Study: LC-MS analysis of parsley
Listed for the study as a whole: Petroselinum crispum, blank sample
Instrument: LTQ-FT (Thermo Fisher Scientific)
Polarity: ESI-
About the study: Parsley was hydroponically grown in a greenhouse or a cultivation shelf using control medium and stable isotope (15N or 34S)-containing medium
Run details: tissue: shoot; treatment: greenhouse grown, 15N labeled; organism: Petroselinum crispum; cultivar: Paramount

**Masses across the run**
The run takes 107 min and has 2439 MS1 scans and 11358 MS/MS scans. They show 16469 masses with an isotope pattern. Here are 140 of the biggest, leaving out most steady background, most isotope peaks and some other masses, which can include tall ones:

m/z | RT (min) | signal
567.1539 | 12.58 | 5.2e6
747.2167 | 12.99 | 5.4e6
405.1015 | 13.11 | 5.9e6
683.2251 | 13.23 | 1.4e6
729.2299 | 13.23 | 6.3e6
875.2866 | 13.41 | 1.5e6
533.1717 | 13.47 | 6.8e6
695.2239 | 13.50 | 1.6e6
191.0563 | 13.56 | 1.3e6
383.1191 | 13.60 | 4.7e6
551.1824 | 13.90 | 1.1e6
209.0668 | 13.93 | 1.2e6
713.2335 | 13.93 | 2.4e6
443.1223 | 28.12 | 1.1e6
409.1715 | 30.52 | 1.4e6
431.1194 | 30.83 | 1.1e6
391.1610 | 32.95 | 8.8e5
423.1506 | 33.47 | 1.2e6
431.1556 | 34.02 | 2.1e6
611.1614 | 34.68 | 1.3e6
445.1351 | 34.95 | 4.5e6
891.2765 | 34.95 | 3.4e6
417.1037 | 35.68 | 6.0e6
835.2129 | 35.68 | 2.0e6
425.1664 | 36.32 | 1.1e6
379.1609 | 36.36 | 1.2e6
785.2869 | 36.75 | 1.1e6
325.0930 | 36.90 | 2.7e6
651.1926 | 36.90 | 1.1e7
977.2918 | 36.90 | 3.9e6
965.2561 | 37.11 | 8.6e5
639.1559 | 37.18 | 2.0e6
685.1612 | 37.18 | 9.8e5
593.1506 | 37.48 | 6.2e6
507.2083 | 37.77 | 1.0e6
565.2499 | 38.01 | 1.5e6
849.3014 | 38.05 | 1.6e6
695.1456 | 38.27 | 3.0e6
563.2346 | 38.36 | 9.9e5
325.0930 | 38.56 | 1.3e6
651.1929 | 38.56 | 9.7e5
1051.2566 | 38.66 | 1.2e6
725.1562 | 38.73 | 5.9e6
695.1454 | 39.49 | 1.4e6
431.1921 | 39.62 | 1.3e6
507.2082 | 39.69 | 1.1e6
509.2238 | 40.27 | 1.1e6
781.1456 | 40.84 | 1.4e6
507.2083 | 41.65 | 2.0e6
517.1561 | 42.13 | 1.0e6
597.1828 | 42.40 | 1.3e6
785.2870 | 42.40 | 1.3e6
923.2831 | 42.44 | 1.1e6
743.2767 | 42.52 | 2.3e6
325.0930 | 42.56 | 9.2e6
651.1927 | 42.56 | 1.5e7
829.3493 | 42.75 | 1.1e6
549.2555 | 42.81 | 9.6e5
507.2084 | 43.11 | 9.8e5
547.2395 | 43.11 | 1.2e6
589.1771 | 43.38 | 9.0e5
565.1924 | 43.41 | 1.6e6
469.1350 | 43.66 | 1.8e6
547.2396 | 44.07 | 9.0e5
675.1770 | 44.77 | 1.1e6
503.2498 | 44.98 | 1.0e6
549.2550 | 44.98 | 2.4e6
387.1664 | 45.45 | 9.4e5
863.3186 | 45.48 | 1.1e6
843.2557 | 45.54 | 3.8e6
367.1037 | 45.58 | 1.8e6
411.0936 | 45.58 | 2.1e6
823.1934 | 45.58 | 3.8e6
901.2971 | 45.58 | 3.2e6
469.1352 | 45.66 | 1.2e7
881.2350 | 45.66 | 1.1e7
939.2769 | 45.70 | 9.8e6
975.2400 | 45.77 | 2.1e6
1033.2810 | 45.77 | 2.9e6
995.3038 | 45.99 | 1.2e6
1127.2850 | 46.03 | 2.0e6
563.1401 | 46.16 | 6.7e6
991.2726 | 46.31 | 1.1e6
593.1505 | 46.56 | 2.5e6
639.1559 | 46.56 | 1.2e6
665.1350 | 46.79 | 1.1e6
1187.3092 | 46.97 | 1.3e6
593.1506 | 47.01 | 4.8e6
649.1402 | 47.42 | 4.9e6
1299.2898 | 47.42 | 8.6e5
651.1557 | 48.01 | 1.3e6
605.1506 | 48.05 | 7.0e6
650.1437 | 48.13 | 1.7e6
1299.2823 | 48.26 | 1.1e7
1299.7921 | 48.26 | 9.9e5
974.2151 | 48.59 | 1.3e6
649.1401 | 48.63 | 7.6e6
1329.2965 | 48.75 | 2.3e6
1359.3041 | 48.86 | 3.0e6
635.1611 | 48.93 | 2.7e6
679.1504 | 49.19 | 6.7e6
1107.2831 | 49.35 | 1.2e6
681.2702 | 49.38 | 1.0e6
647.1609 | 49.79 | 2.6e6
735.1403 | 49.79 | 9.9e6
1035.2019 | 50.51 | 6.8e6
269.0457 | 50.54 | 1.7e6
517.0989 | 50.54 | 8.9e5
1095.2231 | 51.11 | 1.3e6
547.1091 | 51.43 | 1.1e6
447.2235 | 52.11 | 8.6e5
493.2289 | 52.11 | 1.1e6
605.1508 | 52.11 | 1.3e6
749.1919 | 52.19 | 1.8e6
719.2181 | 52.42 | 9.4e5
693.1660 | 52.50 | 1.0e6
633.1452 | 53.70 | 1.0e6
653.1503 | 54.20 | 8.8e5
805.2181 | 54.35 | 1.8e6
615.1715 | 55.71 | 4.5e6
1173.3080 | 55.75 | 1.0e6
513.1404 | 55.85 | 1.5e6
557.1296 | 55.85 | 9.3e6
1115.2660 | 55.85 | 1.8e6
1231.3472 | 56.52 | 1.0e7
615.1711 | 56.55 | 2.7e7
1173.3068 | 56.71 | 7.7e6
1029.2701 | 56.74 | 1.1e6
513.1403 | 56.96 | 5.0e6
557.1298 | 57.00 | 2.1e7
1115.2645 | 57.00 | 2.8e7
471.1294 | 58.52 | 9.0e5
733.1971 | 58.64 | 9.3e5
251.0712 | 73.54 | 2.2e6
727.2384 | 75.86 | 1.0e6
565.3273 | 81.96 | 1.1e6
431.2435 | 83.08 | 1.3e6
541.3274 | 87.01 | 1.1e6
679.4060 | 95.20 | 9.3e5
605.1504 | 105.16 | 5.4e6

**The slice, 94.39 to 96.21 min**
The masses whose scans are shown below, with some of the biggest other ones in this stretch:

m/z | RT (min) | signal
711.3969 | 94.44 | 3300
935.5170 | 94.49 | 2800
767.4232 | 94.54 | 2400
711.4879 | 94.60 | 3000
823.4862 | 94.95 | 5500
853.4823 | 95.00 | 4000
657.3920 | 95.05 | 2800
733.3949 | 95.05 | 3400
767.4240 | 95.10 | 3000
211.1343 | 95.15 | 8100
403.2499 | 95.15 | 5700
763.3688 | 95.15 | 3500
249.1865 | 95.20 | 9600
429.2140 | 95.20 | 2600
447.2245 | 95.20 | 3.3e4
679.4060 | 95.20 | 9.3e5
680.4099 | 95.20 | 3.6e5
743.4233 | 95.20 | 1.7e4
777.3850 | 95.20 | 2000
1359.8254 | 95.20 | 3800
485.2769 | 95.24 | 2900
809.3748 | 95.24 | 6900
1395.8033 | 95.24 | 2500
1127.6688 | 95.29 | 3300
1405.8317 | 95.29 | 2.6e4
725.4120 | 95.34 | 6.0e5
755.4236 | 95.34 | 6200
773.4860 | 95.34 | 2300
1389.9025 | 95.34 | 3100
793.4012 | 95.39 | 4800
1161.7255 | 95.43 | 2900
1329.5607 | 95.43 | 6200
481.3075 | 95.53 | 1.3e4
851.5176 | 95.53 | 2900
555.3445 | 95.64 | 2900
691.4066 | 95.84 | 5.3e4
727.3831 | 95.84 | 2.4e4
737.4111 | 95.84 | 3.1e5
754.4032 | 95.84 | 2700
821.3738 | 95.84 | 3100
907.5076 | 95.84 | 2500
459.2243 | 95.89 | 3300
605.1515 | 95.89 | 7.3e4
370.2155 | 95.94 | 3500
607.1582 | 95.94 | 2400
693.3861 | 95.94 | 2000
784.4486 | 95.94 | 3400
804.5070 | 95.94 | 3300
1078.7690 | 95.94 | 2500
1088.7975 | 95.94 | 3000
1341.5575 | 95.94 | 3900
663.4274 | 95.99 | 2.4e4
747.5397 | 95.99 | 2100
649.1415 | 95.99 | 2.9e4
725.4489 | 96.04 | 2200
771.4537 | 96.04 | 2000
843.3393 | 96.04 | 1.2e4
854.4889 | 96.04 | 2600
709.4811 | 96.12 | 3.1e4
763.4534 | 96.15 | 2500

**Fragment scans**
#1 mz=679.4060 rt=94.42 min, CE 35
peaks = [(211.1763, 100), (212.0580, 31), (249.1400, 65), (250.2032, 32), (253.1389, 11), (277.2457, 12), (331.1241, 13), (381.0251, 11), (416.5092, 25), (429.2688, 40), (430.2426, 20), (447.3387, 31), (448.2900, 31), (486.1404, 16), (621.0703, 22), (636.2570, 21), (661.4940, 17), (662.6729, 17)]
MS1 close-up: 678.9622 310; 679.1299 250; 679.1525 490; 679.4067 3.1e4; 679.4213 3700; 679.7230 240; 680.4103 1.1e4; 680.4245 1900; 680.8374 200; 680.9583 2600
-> Best ion formula, uncertain: C37H59O11-. This ion alone may not settle the call. Some main peaks are unassigned, so the spectrum may be mixed.

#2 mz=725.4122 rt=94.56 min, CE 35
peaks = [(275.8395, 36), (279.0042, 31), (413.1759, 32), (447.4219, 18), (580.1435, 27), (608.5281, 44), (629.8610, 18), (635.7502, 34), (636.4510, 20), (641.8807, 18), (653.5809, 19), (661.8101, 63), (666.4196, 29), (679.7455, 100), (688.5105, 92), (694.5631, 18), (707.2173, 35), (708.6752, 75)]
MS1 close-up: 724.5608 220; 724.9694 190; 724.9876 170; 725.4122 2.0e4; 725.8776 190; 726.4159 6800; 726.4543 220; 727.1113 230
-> Best ion formula, uncertain: C38H61O13-. This scan alone may not settle the call. Some main peaks are unassigned, so the spectrum may be mixed.

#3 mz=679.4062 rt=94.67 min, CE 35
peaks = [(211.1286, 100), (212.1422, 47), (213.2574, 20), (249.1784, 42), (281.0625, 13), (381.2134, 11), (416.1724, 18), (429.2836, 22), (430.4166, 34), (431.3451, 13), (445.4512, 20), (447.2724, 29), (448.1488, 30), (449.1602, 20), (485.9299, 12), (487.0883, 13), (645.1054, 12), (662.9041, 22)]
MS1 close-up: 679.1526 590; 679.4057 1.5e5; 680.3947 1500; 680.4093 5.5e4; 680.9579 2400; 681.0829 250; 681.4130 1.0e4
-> Best ion formula, uncertain: C37H59O11-. This ion alone may not settle the call. Some main peaks are unassigned, so the spectrum may be mixed.

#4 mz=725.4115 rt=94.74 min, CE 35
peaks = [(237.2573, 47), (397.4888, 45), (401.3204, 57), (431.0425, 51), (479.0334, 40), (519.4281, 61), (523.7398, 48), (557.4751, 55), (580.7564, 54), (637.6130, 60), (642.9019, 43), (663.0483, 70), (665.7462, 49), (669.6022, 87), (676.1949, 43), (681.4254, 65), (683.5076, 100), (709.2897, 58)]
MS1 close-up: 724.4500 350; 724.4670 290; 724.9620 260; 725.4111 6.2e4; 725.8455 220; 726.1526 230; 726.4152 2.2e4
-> Best ion formula, uncertain: C38H61O13-. Some main peaks are unassigned, so the spectrum may be mixed.

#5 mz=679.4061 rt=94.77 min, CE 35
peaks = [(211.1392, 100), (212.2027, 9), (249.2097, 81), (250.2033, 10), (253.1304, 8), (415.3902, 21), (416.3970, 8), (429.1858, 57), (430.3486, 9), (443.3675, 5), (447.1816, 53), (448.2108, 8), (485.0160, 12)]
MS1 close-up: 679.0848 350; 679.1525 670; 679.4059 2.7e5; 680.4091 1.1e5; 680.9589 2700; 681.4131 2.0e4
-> Best ion formula, uncertain: C37H59O11-. This ion alone may not settle the call. Some main peaks are unassigned, so the spectrum may be mixed.

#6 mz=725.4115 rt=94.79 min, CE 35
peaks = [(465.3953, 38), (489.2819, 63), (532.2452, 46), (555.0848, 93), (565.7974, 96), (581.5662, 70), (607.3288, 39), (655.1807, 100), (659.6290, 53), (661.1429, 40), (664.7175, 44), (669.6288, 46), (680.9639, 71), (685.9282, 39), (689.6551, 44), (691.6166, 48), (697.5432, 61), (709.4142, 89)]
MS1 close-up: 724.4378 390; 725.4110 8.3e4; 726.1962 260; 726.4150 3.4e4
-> Best ion formula, uncertain: C38H61O13-. Some main peaks are unassigned, so the spectrum may be mixed.

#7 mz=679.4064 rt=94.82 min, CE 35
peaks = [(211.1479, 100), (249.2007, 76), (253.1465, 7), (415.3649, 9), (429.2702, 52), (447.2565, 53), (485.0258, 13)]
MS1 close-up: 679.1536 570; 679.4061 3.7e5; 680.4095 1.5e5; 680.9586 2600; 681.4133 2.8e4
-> Best ion formula, uncertain: C37H59O11-. This ion alone may not settle the call.

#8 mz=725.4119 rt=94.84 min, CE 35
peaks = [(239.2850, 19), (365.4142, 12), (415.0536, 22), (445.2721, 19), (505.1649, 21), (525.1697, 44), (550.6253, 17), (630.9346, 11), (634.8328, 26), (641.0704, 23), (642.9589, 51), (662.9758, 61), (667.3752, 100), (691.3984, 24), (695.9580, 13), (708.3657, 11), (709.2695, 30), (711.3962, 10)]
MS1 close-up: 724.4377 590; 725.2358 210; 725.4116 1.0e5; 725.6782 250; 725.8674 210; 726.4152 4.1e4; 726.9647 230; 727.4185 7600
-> Best ion formula, uncertain: C38H61O13-. Some main peaks are unassigned, so the spectrum may be mixed.

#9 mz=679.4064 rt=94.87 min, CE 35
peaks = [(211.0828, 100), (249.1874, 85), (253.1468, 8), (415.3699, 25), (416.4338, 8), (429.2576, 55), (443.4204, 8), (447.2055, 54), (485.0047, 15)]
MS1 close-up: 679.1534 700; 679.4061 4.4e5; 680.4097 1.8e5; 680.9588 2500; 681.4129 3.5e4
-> Best ion formula, uncertain: C37H59O11-. This ion alone may not settle the call.

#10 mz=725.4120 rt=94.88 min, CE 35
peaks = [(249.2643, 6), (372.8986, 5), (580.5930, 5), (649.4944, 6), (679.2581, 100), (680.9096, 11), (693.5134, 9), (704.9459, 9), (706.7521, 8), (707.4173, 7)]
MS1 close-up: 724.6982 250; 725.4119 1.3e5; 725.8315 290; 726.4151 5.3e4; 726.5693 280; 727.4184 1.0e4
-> Best ion formula, uncertain: C38H61O13-. This scan alone may not settle the call. Some main peaks are unassigned, so the spectrum may be mixed.

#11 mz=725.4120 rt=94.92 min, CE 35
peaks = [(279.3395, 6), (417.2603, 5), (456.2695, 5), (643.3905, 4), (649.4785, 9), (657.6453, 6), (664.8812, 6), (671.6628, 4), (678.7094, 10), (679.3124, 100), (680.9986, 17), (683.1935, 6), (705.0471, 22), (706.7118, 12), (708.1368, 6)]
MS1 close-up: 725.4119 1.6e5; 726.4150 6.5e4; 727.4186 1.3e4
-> Best ion formula, uncertain: C38H61O13-. This scan alone may not settle the call. Some main peaks are unassigned, so the spectrum may be mixed.

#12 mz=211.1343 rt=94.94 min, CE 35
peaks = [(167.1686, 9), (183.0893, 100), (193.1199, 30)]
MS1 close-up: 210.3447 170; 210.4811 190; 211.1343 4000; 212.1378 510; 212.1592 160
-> The ion is C12H19O3-. This scan alone may not settle the call. Some main peaks are unassigned, so the spectrum may be mixed.

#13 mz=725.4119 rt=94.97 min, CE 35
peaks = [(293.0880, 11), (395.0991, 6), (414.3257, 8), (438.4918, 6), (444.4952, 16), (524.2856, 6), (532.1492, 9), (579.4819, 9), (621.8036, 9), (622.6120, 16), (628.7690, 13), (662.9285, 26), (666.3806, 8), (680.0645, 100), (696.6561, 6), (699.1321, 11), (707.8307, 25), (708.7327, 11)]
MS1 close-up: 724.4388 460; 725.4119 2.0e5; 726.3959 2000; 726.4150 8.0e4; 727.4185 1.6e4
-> Best ion formula, uncertain: C38H61O13-. This scan alone may not settle the call. Some main peaks are unassigned, so the spectrum may be mixed.

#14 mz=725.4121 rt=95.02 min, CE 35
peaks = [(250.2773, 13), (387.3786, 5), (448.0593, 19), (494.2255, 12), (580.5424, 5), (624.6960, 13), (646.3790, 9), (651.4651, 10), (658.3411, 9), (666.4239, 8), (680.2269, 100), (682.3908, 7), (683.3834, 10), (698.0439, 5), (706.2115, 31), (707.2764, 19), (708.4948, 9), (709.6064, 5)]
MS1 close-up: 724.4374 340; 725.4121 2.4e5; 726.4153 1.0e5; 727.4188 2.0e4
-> Best ion formula, uncertain: C38H61O13-. This scan alone may not settle the call. Some main peaks are unassigned, so the spectrum may be mixed.

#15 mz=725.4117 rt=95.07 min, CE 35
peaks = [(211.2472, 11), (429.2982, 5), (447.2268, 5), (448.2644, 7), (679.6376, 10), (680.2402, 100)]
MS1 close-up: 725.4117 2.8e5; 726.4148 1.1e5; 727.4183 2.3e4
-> Best ion formula, uncertain: C38H61O13-. This scan alone may not settle the call. Some main peaks are unassigned, so the spectrum may be mixed.

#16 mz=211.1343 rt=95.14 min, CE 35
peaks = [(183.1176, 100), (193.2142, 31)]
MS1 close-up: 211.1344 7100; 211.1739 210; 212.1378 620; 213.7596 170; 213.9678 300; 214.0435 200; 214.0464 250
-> Best ion formula, uncertain: C12H19O3-. This scan alone may not settle the call. Some main peaks are unassigned, so the spectrum may be mixed.

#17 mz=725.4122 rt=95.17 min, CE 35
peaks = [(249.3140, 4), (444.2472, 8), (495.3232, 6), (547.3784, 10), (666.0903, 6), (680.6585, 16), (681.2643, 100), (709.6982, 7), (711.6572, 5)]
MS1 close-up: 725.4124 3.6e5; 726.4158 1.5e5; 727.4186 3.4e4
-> Best ion formula, uncertain: C38H61O13-. This scan alone may not settle the call. Some main peaks are unassigned, so the spectrum may be mixed.

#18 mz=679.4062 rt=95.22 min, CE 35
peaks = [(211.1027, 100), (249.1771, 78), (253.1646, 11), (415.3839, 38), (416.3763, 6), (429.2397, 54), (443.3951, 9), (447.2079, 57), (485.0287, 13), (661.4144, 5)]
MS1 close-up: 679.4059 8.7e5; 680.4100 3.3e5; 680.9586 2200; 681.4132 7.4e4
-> Best ion formula, uncertain: C37H59O11-. This ion alone may not settle the call. Some main peaks are unassigned, so the spectrum may be mixed.

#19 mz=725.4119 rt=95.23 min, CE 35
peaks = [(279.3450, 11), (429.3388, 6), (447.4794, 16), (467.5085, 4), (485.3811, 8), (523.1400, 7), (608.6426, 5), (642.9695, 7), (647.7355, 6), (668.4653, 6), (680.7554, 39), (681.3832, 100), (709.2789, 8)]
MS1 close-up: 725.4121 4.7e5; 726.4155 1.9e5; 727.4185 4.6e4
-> Best ion formula, uncertain: C38H61O13-. This scan alone may not settle the call.
Annotated peaks: 681.3832 C36H57O12-; 485.3811 C35H49O-; 429.3388 C28H45O3-

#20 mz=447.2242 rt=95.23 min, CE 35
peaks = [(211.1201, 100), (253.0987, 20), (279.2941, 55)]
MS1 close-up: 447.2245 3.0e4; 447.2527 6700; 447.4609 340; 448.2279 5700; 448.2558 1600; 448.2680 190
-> The ion is C21H35O10-. This scan alone may not settle the call.

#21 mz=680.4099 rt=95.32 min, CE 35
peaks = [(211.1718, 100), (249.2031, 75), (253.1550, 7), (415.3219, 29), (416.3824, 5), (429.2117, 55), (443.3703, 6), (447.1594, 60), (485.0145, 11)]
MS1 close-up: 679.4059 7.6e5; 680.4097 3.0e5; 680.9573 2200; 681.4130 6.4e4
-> Best ion formula, uncertain: C37H59O11-. What was isolated is the M+1 isotope of that ion.

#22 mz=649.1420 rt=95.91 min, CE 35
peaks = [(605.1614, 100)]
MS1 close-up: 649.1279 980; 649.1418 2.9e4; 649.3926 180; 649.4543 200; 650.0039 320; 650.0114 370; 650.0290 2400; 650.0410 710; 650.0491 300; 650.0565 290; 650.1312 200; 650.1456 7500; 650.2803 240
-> Formula candidates: C21H35N2O17P2- 0.20.

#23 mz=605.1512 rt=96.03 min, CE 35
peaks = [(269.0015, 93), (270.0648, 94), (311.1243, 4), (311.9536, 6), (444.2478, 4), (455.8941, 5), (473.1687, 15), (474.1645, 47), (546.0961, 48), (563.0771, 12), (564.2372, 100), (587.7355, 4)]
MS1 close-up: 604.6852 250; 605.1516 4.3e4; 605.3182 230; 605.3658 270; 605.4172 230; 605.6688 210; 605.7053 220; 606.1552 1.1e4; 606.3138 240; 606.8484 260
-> Best ion formula, uncertain: C28H29O15-. This scan alone may not settle the call. Some main peaks are unassigned, so the spectrum may be mixed.

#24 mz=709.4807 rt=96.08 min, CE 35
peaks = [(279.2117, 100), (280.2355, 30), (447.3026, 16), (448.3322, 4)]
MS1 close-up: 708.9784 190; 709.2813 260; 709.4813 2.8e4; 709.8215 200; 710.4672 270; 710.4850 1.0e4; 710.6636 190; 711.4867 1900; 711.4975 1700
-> C40H70O8P-; most likely C40H71O8P as [M-H]-. No structure assigned. This scan alone may not settle the call.
Possible structures for C40H71O8P [M-H]- (probability): CCCCCC=CCC=CCCCCCCCC(=O)OCC(COP(=O)(O)OC)OC(=O)CCCCCCCC=CCC=CCCCCC, p=0.16; CCCC=CCC=CCCCCCCCC(=O)OCC(COP(=O)(O)OCCC)OC(=O)CCCCCCCC=CCC=CCCCCC, p=0.05; CCCCC=CCC=CCCCCCCCC(=O)OCC(COP(=O)(O)OCC)OC(=O)CCCCCCCC=CCC=CCCCCC, p=0.04; something else, p=0.75
Annotated peaks: 447.3026 C27H44O3P-; 279.2117 C21H27-

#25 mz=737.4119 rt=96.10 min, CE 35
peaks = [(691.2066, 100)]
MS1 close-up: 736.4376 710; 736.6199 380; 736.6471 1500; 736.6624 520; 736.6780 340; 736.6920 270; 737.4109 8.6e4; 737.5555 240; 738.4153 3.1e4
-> Best ion formula, uncertain: C39H61O13-. This ion alone may not settle the call. Some main peaks are unassigned, so the spectrum may be mixed.

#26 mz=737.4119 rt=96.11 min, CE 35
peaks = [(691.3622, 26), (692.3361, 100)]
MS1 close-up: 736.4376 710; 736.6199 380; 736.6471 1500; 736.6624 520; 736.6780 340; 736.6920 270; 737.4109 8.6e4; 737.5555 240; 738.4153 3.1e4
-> Best ion formula, uncertain: C39H61O13-. This ion alone may not settle the call.

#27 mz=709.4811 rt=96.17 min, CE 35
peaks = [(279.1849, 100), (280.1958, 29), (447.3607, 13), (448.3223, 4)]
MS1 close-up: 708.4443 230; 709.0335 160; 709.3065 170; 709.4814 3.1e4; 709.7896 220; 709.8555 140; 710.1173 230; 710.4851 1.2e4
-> The ion is C40H70O8P-. This scan alone may not settle the call. Some main peaks are unassigned, so the spectrum may be mixed.

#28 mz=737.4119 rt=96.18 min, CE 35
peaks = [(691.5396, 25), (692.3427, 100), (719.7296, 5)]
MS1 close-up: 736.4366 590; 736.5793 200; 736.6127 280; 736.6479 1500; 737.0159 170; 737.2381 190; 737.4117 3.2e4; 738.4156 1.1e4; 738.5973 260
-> Best ion formula, uncertain: C39H61O13-. This ion alone may not settle the call.

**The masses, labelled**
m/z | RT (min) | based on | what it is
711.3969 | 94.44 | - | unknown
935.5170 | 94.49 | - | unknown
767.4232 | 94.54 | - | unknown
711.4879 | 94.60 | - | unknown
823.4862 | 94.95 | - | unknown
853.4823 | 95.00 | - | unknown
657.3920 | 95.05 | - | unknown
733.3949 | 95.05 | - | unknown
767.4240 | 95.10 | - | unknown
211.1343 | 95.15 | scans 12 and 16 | probably C12H19O3- (the spectrum may be mixed)
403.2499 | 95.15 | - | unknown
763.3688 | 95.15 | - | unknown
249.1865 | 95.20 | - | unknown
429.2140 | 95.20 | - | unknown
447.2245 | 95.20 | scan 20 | probably C21H35O10-
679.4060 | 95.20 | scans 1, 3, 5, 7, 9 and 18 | tentatively C37H59O11- (the spectrum may be mixed)
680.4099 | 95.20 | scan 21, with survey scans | probably an isotope peak of 679.4060
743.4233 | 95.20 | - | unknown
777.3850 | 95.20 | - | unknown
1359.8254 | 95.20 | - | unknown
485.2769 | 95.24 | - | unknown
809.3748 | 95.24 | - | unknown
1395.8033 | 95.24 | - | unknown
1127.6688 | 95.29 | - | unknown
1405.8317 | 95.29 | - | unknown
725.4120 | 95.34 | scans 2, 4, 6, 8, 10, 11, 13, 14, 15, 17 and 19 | tentatively C38H61O13- (the spectrum may be mixed)
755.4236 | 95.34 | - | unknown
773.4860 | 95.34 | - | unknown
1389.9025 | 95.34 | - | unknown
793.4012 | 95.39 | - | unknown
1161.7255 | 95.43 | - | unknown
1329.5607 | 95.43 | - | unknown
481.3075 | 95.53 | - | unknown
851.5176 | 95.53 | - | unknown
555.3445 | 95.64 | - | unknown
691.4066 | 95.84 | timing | probably [M-H]- of the molecule that gives 737.4111 (tentatively C38H60O11)
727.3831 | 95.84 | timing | probably [M+Cl]- of the molecule that gives 737.4111 (tentatively C38H60O11)
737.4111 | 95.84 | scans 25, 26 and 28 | tentatively C39H61O13- (the spectrum may be mixed), which with 691.4066, 727.3831 and 754.4032 fits [M+HCOO]- of C38H60O11
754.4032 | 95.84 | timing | probably [M+NO3]- of the molecule that gives 737.4111 (tentatively C38H60O11)
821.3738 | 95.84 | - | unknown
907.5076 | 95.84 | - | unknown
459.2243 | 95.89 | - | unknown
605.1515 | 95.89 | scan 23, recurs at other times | tentatively C28H29O15- (the spectrum may be mixed) (perhaps background, or a peak's tail)
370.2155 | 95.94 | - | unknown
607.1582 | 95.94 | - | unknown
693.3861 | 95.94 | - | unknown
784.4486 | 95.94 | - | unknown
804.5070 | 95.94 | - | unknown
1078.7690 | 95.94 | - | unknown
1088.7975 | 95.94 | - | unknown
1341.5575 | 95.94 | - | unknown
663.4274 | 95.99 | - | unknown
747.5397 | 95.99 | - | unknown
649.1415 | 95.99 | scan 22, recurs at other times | unknown (perhaps background, or a peak's tail)
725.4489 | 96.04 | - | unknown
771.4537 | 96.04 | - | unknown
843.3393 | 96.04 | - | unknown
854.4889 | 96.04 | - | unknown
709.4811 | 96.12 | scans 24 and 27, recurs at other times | probably C40H71O8P [M-H]- (perhaps background, or a peak's tail)
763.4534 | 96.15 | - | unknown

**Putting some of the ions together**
- At 95.84 min, 4 masses probably come from one molecule, C38H60O11: 737.4111 [M+HCOO]-, 691.4066 [M-H]-, 727.3831 [M+Cl]- and 754.4032 [M+NO3]-.